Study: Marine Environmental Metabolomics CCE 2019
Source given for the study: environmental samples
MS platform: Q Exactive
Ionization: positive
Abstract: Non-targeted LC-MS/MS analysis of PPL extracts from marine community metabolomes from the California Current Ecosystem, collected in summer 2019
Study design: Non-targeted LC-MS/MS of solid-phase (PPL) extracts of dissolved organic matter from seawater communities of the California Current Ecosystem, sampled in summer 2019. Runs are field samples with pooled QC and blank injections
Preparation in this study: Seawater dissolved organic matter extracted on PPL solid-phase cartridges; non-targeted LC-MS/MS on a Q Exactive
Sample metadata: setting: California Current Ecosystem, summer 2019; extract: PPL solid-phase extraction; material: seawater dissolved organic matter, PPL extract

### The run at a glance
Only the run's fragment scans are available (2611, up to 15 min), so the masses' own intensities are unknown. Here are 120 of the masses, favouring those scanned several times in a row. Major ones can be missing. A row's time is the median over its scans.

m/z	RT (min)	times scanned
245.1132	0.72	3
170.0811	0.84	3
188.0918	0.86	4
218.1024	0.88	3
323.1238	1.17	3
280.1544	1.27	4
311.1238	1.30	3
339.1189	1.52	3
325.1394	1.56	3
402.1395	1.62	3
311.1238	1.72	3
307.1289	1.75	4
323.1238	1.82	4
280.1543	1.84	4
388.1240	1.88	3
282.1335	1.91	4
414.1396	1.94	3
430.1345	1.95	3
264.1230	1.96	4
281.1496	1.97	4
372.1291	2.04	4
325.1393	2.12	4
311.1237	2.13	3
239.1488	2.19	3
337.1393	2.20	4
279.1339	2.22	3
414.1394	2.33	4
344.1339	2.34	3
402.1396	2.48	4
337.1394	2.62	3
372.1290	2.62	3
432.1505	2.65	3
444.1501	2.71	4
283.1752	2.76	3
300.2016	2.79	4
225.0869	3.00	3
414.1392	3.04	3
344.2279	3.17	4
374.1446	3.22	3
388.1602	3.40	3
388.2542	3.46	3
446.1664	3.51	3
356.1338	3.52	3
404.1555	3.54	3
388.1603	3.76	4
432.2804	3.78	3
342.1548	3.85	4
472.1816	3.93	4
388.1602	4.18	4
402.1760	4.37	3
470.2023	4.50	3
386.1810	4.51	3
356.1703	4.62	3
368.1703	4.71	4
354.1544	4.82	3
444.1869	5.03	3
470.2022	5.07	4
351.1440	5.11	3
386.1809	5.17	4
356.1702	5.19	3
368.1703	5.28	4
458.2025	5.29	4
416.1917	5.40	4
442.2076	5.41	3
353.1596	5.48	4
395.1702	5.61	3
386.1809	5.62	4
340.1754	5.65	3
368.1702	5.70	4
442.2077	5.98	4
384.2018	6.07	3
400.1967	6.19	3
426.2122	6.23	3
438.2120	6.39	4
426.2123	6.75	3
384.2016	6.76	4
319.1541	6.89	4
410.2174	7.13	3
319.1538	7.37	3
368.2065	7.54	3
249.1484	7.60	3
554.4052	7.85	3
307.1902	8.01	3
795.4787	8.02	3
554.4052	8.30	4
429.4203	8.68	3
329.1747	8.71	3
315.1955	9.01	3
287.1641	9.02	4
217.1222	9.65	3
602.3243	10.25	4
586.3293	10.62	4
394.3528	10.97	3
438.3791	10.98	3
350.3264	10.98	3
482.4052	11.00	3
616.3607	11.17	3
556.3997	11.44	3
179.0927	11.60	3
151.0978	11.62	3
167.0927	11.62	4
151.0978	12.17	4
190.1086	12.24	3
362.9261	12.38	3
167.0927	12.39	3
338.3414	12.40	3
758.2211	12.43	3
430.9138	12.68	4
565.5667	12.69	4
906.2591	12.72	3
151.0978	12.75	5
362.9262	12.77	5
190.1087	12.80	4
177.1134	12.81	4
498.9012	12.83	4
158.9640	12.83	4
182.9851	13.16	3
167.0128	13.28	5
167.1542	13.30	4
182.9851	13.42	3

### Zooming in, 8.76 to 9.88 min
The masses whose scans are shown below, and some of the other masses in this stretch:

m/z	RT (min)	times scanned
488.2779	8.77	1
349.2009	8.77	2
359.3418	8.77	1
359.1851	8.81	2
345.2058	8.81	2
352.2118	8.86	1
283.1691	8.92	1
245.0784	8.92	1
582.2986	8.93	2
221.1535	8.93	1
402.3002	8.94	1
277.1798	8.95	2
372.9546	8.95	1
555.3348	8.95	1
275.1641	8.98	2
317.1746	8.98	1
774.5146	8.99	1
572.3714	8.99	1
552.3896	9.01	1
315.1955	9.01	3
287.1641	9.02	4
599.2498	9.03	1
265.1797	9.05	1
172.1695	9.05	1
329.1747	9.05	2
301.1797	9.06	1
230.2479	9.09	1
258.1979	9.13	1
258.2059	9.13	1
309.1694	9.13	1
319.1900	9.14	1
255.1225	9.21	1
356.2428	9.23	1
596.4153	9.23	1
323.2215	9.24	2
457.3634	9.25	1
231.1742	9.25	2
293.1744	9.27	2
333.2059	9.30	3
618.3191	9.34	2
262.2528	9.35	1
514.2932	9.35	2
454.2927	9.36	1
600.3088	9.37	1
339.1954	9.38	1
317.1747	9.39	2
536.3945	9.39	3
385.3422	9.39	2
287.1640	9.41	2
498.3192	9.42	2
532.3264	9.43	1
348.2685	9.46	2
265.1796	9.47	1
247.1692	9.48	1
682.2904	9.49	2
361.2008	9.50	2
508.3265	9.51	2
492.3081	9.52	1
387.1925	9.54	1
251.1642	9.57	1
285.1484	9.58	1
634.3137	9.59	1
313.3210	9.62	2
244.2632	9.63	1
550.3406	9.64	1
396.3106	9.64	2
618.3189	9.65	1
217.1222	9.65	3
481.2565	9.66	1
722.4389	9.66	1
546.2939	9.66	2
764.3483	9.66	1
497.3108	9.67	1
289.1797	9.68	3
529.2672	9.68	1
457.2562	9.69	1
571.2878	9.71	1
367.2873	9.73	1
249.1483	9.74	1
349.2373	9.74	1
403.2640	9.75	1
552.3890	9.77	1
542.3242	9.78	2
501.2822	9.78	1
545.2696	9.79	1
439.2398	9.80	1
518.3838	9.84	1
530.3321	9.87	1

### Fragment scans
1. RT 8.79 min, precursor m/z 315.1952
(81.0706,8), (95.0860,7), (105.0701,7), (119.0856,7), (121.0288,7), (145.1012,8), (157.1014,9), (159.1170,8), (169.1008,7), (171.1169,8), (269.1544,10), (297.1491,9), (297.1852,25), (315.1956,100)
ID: Composition C20H27O3+; not identified further.
Fragment ions: 315.1956 C20H27O3+ (precursor); 297.1852 C20H25O2+ (loss of H2O); 269.1544 C18H21O2+ (loss of C2H6O); 171.1169 C13H15+; 169.1008 C13H13+; 159.1170 C12H15+; 157.1014 C12H13+; 121.0288 C7H5O2+; 119.0856 C9H11+; 105.0701 C8H9+; 95.0860 C7H11+; 81.0706 C6H9+

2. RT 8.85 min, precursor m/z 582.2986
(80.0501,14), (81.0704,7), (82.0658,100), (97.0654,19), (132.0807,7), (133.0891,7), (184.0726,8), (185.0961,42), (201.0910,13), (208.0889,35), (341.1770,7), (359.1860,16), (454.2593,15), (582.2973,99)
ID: By mass alone: 97.0654 C6H9O+, 82.0658 C5H8N+, 81.0704 C6H9+, 80.0501 C5H6N+. Formula: undetermined. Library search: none.

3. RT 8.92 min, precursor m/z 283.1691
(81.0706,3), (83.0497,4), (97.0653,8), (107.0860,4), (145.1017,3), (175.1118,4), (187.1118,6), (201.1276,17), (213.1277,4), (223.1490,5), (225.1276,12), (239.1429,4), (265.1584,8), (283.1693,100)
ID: Composition C19H23O2+; not identified further.
Fragment ions: 283.1693 C19H23O2+ (precursor); 239.1429 C17H19O+ (loss of C2H4O); 225.1276 C16H17O+ (loss of C3H6O); 223.1490 C17H19+ (loss of C2H4O2); 213.1277 C15H17O+ (loss of C4H6O); 201.1276 C14H17O+ (loss of C5H6O); 187.1118 C13H15O+ (loss of C6H8O); 175.1118 C12H15O+; 107.0860 C8H11+; 97.0653 C6H9O+; 83.0497 C5H7O+; 81.0706 C6H9+

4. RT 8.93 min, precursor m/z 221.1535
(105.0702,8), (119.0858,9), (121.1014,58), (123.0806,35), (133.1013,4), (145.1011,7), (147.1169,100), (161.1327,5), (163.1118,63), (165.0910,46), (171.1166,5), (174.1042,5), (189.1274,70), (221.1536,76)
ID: Composition C14H21O2+; not identified further.
Fragment ions: 221.1536 C14H21O2+ (precursor); 189.1274 C13H17O+ (loss of CH4O); 171.1166 C13H15+; 165.0910 C10H13O2+ (loss of C4H8); 163.1118 C11H15O+ (loss of C3H6O); 161.1327 C12H17+ (loss of C2H4O2); 147.1169 C11H15+ (loss of C3H6O2); 123.0806 C8H11O+ (loss of C6H10O); 121.1014 C9H13+; 119.0858 C9H11+; 105.0702 C8H9+

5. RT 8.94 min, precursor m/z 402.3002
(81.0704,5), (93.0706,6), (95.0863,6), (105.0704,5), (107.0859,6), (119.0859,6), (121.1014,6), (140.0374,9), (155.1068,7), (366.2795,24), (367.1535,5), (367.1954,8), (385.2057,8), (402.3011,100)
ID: Composition C25H40NO3+; not identified further.
Fragment ions: 402.3011 C25H40NO3+ (precursor); 366.2795 C25H36NO+ (loss of 2 H2O); 155.1068 C9H15O2+; 121.1014 C9H13+; 119.0859 C9H11+; 107.0859 C8H11+; 105.0704 C8H9+; 95.0863 C7H11+; 93.0706 C7H9+; 81.0704 C6H9+

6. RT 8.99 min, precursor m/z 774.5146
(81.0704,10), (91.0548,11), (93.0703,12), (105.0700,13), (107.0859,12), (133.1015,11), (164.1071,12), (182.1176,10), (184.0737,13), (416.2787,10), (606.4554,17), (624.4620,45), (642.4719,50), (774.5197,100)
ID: By mass alone: 164.1071 C10H14NO+, 107.0859 C8H11+, 105.0700 C8H9+, 93.0703 C7H9+, 91.0548 C7H7+, 81.0704 C6H9+. Commonly read as 91.0548 (benzyl or tropylium), though other structures fit. Formula: undetermined. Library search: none.

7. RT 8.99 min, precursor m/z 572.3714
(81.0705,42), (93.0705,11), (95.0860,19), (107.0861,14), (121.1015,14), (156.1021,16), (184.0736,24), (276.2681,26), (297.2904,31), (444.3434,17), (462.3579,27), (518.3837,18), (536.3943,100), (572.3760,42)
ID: By mass alone: 156.1021 C8H14NO2+, 121.1015 C9H13+, 107.0861 C8H11+, 95.0860 C7H11+, 93.0705 C7H9+, 81.0705 C6H9+. Formula: undetermined. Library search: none.

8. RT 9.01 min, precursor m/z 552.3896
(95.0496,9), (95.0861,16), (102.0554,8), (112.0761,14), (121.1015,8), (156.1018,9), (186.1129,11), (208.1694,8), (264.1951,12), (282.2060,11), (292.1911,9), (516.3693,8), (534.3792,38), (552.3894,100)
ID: Composition C31H54NO7+; not identified further.
Fragment ions: 552.3894 C31H54NO7+ (precursor); 534.3792 C31H52NO6+ (loss of H2O); 516.3693 C31H50NO5+ (loss of 2 H2O); 292.1911 C17H26NO3+; 208.1694 C13H22NO+; 186.1129 C9H16NO3+; 156.1018 C8H14NO2+; 121.1015 C9H13+; 112.0761 C6H10NO+; 102.0554 C4H8NO2+; 95.0861 C7H11+; 95.0496 C6H7O+

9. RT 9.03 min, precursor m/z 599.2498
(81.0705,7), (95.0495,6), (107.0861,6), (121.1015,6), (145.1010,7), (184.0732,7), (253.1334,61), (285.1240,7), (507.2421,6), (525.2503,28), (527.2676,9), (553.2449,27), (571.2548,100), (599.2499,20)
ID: Composition C33H35N4O7+; not identified further.

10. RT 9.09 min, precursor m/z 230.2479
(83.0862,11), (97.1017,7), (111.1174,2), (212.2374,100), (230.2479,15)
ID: Ion C14H32NO+, likely [M+H]+ of C14H31NO; structure open.
Fragment ions: 230.2479 C14H32NO+ (precursor); 212.2374 C14H30N+ (loss of H2O); 97.1017 C7H13+; 83.0862 C6H11+

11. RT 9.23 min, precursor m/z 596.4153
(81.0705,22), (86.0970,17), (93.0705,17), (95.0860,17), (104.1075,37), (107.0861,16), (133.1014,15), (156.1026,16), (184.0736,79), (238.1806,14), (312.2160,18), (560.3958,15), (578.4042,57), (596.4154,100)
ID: Mass differences fit 2 H2O to 560.3958. By mass alone: 156.1026 C8H14NO2+, 107.0861 C8H11+, 104.1075 C5H14NO+, 95.0860 C7H11+, 93.0705 C7H9+, 86.0970 C5H12N+, 81.0705 C6H9+. Commonly read as 104.1075 (choline), though other structures fit. Formula: undetermined. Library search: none.

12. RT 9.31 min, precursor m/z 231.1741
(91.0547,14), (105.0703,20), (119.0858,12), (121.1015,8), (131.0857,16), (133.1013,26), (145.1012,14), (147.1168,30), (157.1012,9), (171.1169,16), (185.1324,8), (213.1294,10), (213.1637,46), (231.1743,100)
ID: Composition C16H23O+; not identified further.
Fragment ions: 231.1743 C16H23O+ (precursor); 213.1637 C16H21+ (loss of H2O); 185.1324 C14H17+ (loss of C2H6O); 171.1169 C13H15+ (loss of C3H8O); 157.1012 C12H13+ (loss of C4H10O); 147.1168 C11H15+ (loss of C5H8O); 131.0857 C10H11+; 121.1015 C9H13+; 119.0858 C9H11+; 105.0703 C8H9+; 91.0547 C7H7+

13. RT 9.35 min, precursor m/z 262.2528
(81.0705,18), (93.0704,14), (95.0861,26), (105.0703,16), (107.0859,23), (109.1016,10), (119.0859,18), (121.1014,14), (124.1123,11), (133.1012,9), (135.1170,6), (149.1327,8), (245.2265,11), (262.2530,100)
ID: Composition C18H32N+; not identified further.
Fragment ions: 262.2530 C18H32N+ (precursor); 245.2265 C18H29+ (loss of NH3); 149.1327 C11H17+; 135.1170 C10H15+; 124.1123 C8H14N+; 121.1014 C9H13+; 119.0859 C9H11+; 109.1016 C8H13+; 107.0859 C8H11+; 105.0703 C8H9+; 95.0861 C7H11+; 93.0704 C7H9+; 81.0705 C6H9+

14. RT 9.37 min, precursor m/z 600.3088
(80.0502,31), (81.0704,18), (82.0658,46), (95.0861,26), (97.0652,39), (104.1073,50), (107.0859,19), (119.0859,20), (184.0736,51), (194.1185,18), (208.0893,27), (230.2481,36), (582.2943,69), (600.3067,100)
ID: By mass alone: 119.0859 C9H11+, 107.0859 C8H11+, 104.1073 C5H14NO+, 97.0652 C6H9O+, 95.0861 C7H11+, 82.0658 C5H8N+, 81.0704 C6H9+, 80.0502 C5H6N+. Commonly read as 104.1073 (choline), though other structures fit. Formula: undetermined. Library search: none.

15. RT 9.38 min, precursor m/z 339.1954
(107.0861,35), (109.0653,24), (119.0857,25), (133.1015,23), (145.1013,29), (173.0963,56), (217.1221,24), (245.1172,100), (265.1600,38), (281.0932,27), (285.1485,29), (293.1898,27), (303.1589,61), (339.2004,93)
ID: By mass alone: 173.0963 C12H13O+, 119.0857 C9H11+, 109.0653 C7H9O+, 107.0861 C8H11+. Formula: undetermined. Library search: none.

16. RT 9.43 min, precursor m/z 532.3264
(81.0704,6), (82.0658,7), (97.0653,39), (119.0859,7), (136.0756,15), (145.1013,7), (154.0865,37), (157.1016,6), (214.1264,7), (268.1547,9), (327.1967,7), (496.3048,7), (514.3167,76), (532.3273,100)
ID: Ion C30H46NO7+, likely [M+H]+ of C30H45NO7; structure open.
Fragment ions: 532.3273 C30H46NO7+ (precursor); 514.3167 C30H44NO6+ (loss of H2O); 327.1967 C21H27O3+; 268.1547 C14H22NO4+; 157.1016 C12H13+; 154.0865 C8H12NO2+; 136.0756 C8H10NO+; 119.0859 C9H11+; 97.0653 C6H9O+; 82.0658 C5H8N+; 81.0704 C6H9+

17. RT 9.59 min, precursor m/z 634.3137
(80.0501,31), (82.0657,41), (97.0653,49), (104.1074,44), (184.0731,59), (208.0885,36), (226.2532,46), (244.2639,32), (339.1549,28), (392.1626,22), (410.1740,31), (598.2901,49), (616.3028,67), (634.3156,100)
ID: By mass alone: 104.1074 C5H14NO+, 97.0653 C6H9O+, 82.0657 C5H8N+, 80.0501 C5H6N+. Commonly read as 104.1074 (choline), though other structures fit. Formula: undetermined. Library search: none.

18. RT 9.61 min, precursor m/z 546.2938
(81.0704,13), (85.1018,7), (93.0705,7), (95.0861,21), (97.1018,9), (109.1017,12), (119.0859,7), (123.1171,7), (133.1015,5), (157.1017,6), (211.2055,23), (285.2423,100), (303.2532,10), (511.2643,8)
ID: Tentative composition C23H48NO11S+.

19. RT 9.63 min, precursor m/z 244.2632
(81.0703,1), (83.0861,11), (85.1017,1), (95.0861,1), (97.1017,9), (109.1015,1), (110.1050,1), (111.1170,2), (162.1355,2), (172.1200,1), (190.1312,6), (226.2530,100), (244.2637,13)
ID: A weak lead: SPB 15:0;O, C15H33NO, [M+H]+.
Fragment ions: 244.2637 C15H34NO+ (precursor); 226.2530 C15H32N+ (loss of H2O); 97.1017 C7H13+; 83.0861 C6H11+

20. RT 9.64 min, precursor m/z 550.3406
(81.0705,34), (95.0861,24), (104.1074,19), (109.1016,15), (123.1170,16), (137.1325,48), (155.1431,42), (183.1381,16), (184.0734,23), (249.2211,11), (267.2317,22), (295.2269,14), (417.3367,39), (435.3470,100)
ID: Ion C27H52NO8S+, likely [M+NH4]+ of C27H48O8S; structure open.
Fragment ions: 295.2269 C18H31O3+; 183.1381 C11H19O2+; 155.1431 C10H19O+; 137.1325 C10H17+; 123.1170 C9H15+; 109.1016 C8H13+; 95.0861 C7H11+; 81.0705 C6H9+

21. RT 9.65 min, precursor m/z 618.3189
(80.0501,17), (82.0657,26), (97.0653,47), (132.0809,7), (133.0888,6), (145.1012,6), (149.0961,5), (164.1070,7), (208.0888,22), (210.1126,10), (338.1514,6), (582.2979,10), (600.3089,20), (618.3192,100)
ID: By mass alone: 149.0961 C10H13O+, 132.0809 C9H10N+, 97.0653 C6H9O+, 82.0657 C5H8N+, 80.0501 C5H6N+. Formula: undetermined. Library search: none.

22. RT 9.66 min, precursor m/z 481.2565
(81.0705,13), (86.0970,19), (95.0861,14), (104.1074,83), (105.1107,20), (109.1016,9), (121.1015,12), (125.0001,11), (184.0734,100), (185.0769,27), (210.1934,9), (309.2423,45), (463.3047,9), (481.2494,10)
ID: By mass alone: 121.1015 C9H13+, 109.1016 C8H13+, 104.1074 C5H14NO+, 95.0861 C7H11+, 86.0970 C5H12N+, 81.0705 C6H9+. Commonly read as 104.1074 (choline), though other structures fit. Formula: undetermined. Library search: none.

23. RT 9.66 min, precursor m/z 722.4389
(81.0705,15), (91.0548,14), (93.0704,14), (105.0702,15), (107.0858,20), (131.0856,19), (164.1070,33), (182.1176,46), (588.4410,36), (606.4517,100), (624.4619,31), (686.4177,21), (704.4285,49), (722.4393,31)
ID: By mass alone: 131.0856 C10H11+, 107.0858 C8H11+, 105.0702 C8H9+, 93.0704 C7H9+, 91.0548 C7H7+, 81.0705 C6H9+. Formula: undetermined. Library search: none.

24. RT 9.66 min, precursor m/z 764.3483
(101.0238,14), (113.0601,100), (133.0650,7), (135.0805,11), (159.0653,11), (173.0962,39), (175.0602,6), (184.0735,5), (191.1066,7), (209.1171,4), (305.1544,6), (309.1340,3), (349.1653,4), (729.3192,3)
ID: Ion C38H54NO15+, likely [M+NH4]+ of C38H50O15; structure open.
Fragment ions: 305.1544 C21H21O2+; 209.1171 C12H17O3+; 191.1066 C12H15O2+; 175.0602 C7H11O5+; 173.0962 C12H13O+; 159.0653 C7H11O4+; 135.0805 C9H11O+; 133.0650 C9H9O+; 113.0601 C6H9O2+; 101.0238 C4H5O3+

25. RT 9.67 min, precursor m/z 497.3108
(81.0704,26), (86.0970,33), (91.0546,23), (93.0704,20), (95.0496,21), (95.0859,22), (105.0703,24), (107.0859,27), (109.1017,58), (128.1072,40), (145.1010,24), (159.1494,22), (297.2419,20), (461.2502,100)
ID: By mass alone: 159.1494 C8H19N2O+, 128.1072 C7H14NO+, 109.1017 C8H13+, 107.0859 C8H11+, 105.0703 C8H9+, 95.0859 C7H11+, 95.0496 C6H7O+, 93.0704 C7H9+, 91.0546 C7H7+, 86.0970 C5H12N+, 81.0704 C6H9+. Commonly read as 91.0546 (benzyl or tropylium), 86.0970 (leucine or isoleucine immonium), though other structures fit. Formula: undetermined. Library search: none.

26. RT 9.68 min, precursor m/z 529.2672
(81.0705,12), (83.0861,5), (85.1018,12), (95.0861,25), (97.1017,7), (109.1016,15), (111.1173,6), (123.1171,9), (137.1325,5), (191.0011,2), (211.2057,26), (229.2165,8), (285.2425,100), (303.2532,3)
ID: Likely the lipid SQMG 14:0 (C23H44O11S, [M+H]+).
Fragment ions: 285.2425 C17H33O3+; 229.2165 C14H29O2+; 211.2057 C14H27O+; 137.1325 C10H17+; 123.1171 C9H15+; 111.1173 C8H15+; 109.1016 C8H13+; 97.1017 C7H13+; 95.0861 C7H11+; 85.1018 C6H13+; 83.0861 C6H11+; 81.0705 C6H9+

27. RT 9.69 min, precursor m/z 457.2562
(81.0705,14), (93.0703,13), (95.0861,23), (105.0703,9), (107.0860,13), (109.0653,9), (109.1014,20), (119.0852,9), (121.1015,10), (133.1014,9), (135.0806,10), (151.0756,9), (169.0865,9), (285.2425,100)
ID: Likely the lipid LPG 14:0 (C20H41O9P, [M+H]+).
Fragment ions: 285.2425 C17H33O3+; 169.0865 C9H13O3+; 151.0756 C9H11O2+; 135.0806 C9H11O+; 121.1015 C9H13+; 119.0852 C9H11+; 109.1014 C8H13+; 109.0653 C7H9O+; 107.0860 C8H11+; 105.0703 C8H9+; 95.0861 C7H11+; 93.0703 C7H9+; 81.0705 C6H9+

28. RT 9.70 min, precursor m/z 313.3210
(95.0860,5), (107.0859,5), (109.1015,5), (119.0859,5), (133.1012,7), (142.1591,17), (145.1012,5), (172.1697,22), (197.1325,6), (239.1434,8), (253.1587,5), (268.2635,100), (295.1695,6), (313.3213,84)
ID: Ion C19H41N2O+, likely [M+H]+ of C19H40N2O; structure open. A better scan would help confirm this.
Fragment ions: 313.3213 C19H41N2O+ (precursor); 268.2635 C17H34NO+ (loss of C2H7N); 172.1697 C10H22NO+; 142.1591 C9H20N+; 119.0859 C9H11+; 109.1015 C8H13+; 107.0859 C8H11+; 95.0860 C7H11+

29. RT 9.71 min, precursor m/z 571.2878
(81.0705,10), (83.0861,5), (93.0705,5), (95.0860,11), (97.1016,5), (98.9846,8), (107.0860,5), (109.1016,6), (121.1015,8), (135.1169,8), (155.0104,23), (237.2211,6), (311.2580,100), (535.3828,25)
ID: Composition C25H48O12P+; not identified further.

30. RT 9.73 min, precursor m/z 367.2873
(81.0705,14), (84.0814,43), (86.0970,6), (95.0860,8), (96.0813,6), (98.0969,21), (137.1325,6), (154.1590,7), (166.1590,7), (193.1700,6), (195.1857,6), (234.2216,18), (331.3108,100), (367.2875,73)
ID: Mass differences fit HCl to 331.3108. By mass alone: 137.1325 C10H17+, 98.0969 C6H12N+, 96.0813 C6H10N+, 95.0860 C7H11+, 86.0970 C5H12N+, 84.0814 C5H10N+, 81.0705 C6H9+. Commonly read as 84.0814 (lysine or pipecolate immonium), though other structures fit. Formula: undetermined. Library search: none.

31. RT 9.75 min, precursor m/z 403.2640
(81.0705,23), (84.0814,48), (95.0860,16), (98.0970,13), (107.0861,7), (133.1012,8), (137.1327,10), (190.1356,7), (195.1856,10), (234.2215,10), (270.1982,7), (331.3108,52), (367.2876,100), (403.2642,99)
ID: Mass differences fit HCl to 367.2876. By mass alone: 137.1327 C10H17+, 107.0861 C8H11+, 98.0970 C6H12N+, 95.0860 C7H11+, 84.0814 C5H10N+, 81.0705 C6H9+. Commonly read as 84.0814 (lysine or pipecolate immonium), though other structures fit. Formula: undetermined. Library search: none.

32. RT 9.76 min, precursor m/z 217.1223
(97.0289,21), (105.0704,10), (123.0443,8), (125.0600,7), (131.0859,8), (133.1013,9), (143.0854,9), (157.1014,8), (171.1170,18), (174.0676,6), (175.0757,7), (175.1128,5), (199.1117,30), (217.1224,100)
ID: Composition C14H17O2+; not identified further.
Fragment ions: 217.1224 C14H17O2+ (precursor); 199.1117 C14H15O+ (loss of H2O); 175.1128 C12H15O+ (loss of C2H2O); 175.0757 C11H11O2+ (loss of C3H6); 174.0676 C11H10O2+•; 171.1170 C13H15+ (loss of CH2O2); 157.1014 C12H13+ (loss of C2H4O2); 143.0854 C11H11+ (loss of C3H6O2); 131.0859 C10H11+ (loss of C4H6O2); 125.0600 C7H9O2+ (loss of C7H8); 123.0443 C7H7O2+ (loss of C7H10); 105.0704 C8H9+; 97.0289 C5H5O2+

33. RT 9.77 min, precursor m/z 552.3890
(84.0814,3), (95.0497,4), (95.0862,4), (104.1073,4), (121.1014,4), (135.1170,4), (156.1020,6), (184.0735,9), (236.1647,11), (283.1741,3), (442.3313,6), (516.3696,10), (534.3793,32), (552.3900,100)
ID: Composition C31H54NO7+; not identified further.
Fragment ions: 552.3900 C31H54NO7+ (precursor); 534.3793 C31H52NO6+ (loss of H2O); 516.3696 C31H50NO5+ (loss of 2 H2O); 236.1647 C14H22NO2+; 156.1020 C8H14NO2+; 135.1170 C10H15+; 121.1014 C9H13+; 104.1073 C5H14NO+; 95.0862 C7H11+; 95.0497 C6H7O+; 84.0814 C5H10N+

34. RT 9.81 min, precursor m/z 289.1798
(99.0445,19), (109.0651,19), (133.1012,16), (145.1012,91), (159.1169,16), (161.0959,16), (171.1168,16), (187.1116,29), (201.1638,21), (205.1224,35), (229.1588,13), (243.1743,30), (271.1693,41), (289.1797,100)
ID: Composition C18H25O3+; not identified further.
Fragment ions: 289.1797 C18H25O3+ (precursor); 271.1693 C18H23O2+ (loss of H2O); 243.1743 C17H23O+ (loss of CH2O2); 229.1588 C16H21O+ (loss of C2H4O2); 205.1224 C13H17O2+ (loss of C5H8O); 201.1638 C15H21+ (loss of C3H4O3); 187.1116 C13H15O+; 171.1168 C13H15+; 161.0959 C11H13O+; 159.1169 C12H15+; 109.0651 C7H9O+; 99.0445 C5H7O2+

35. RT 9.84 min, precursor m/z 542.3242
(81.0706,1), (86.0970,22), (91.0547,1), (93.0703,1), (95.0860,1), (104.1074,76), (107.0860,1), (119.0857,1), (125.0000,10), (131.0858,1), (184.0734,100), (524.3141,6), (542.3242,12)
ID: LPC 20:5, C28H48NO7P, [M+H]+; lysophosphatidylcholine by its class-specific fragments.
Fragment ions: 542.3242 C28H49NO7P+ (precursor); 524.3141 C28H47NO6P+ (loss of H2O); 184.0734 C5H15NO4P+; 125.0000 C2H6O4P+; 104.1074 C5H14NO+; 86.0970 C5H12N+

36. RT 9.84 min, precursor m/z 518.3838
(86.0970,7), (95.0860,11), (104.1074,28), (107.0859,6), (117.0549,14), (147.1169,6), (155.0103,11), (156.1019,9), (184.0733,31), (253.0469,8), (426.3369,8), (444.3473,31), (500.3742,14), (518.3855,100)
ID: Mass differences fit H2O to 500.3742. By mass alone: 147.1169 C11H15+, 117.0549 C5H9O3+, 107.0859 C8H11+, 104.1074 C5H14NO+, 95.0860 C7H11+, 86.0970 C5H12N+. Commonly read as 104.1074 (choline), though other structures fit. Formula: undetermined. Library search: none.

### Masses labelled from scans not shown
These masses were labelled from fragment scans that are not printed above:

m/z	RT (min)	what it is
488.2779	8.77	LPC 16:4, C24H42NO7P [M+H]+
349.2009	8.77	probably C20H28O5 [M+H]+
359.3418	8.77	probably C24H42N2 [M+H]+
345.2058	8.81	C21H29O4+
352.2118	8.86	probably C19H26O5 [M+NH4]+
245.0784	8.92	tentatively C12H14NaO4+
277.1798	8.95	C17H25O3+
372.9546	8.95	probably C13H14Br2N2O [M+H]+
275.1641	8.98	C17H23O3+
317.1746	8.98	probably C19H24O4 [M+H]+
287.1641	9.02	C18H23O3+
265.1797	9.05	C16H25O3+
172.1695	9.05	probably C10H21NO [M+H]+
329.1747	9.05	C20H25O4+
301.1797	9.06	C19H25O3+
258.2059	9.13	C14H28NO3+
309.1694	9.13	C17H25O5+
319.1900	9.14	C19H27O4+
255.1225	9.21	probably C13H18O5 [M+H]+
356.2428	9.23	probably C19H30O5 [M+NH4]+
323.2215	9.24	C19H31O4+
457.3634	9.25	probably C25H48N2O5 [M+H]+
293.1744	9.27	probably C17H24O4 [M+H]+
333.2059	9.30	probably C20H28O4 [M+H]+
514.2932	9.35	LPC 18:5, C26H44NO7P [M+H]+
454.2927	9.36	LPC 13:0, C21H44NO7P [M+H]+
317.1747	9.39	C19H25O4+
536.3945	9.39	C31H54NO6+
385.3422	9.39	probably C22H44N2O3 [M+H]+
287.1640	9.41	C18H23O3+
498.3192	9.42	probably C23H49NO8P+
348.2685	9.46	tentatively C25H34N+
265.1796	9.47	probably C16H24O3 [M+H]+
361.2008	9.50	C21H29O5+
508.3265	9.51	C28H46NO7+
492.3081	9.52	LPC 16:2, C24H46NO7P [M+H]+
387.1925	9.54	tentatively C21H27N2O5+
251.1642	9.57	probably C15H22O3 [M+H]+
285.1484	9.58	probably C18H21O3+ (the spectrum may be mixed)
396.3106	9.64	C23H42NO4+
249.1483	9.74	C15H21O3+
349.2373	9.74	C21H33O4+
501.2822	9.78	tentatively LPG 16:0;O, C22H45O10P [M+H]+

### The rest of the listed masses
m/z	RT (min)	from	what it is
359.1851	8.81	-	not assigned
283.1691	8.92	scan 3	C19H23O2+
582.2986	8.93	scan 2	not assigned
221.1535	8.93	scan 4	C14H21O2+
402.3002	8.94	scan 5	C25H40NO3+
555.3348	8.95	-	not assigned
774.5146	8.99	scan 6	not assigned
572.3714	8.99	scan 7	not assigned
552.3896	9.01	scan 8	C31H54NO7+
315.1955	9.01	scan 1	C20H27O3+
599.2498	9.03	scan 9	probably C33H35N4O7+
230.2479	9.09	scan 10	probably C14H31NO [M+H]+
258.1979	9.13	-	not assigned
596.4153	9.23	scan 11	not assigned
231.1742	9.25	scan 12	C16H23O+
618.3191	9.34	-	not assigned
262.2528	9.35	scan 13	C18H32N+
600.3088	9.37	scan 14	not assigned
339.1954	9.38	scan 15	not assigned
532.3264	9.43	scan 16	probably C30H45NO7 [M+H]+
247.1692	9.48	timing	probably [M+H-H2O]+ of the molecule that gives 265.1796 (C16H24O3)
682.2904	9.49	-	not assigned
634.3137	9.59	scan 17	not assigned
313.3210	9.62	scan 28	probably C19H40N2O [M+H]+
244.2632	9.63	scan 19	tentatively SPB 15:0;O, C15H33NO [M+H]+
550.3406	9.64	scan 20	probably C27H48O8S [M+NH4]+
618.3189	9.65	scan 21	not assigned
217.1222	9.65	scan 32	C14H17O2+
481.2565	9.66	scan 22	not assigned
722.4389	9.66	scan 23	not assigned
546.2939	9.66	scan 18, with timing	probably [M+NH4]+ of the molecule that gives 529.2672 (likely SQMG 14:0)
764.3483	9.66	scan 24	probably C38H50O15 [M+NH4]+
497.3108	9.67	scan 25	not assigned
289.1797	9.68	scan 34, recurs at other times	C18H25O3+ (perhaps background, or a peak's tail)
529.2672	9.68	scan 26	likely SQMG 14:0, C23H44O11S [M+H]+
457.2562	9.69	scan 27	likely LPG 14:0, C20H41O9P [M+H]+
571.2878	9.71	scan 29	probably C25H48O12P+
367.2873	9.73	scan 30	not assigned
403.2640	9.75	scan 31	not assigned
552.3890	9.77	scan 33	C31H54NO7+
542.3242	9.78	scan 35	LPC 20:5, C28H48NO7P [M+H]+
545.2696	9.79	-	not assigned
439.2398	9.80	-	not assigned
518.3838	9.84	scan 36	not assigned
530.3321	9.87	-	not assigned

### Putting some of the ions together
- At 9.47 min, 2 masses probably come from one molecule, C16H24O3: 265.1796 [M+H]+ and 247.1692 [M+H-H2O]+.
- At 9.68 min, 2 masses probably come from one molecule, likely SQMG 14:0 (C23H44O11S): 529.2672 [M+H]+ and 546.2939 [M+NH4]+.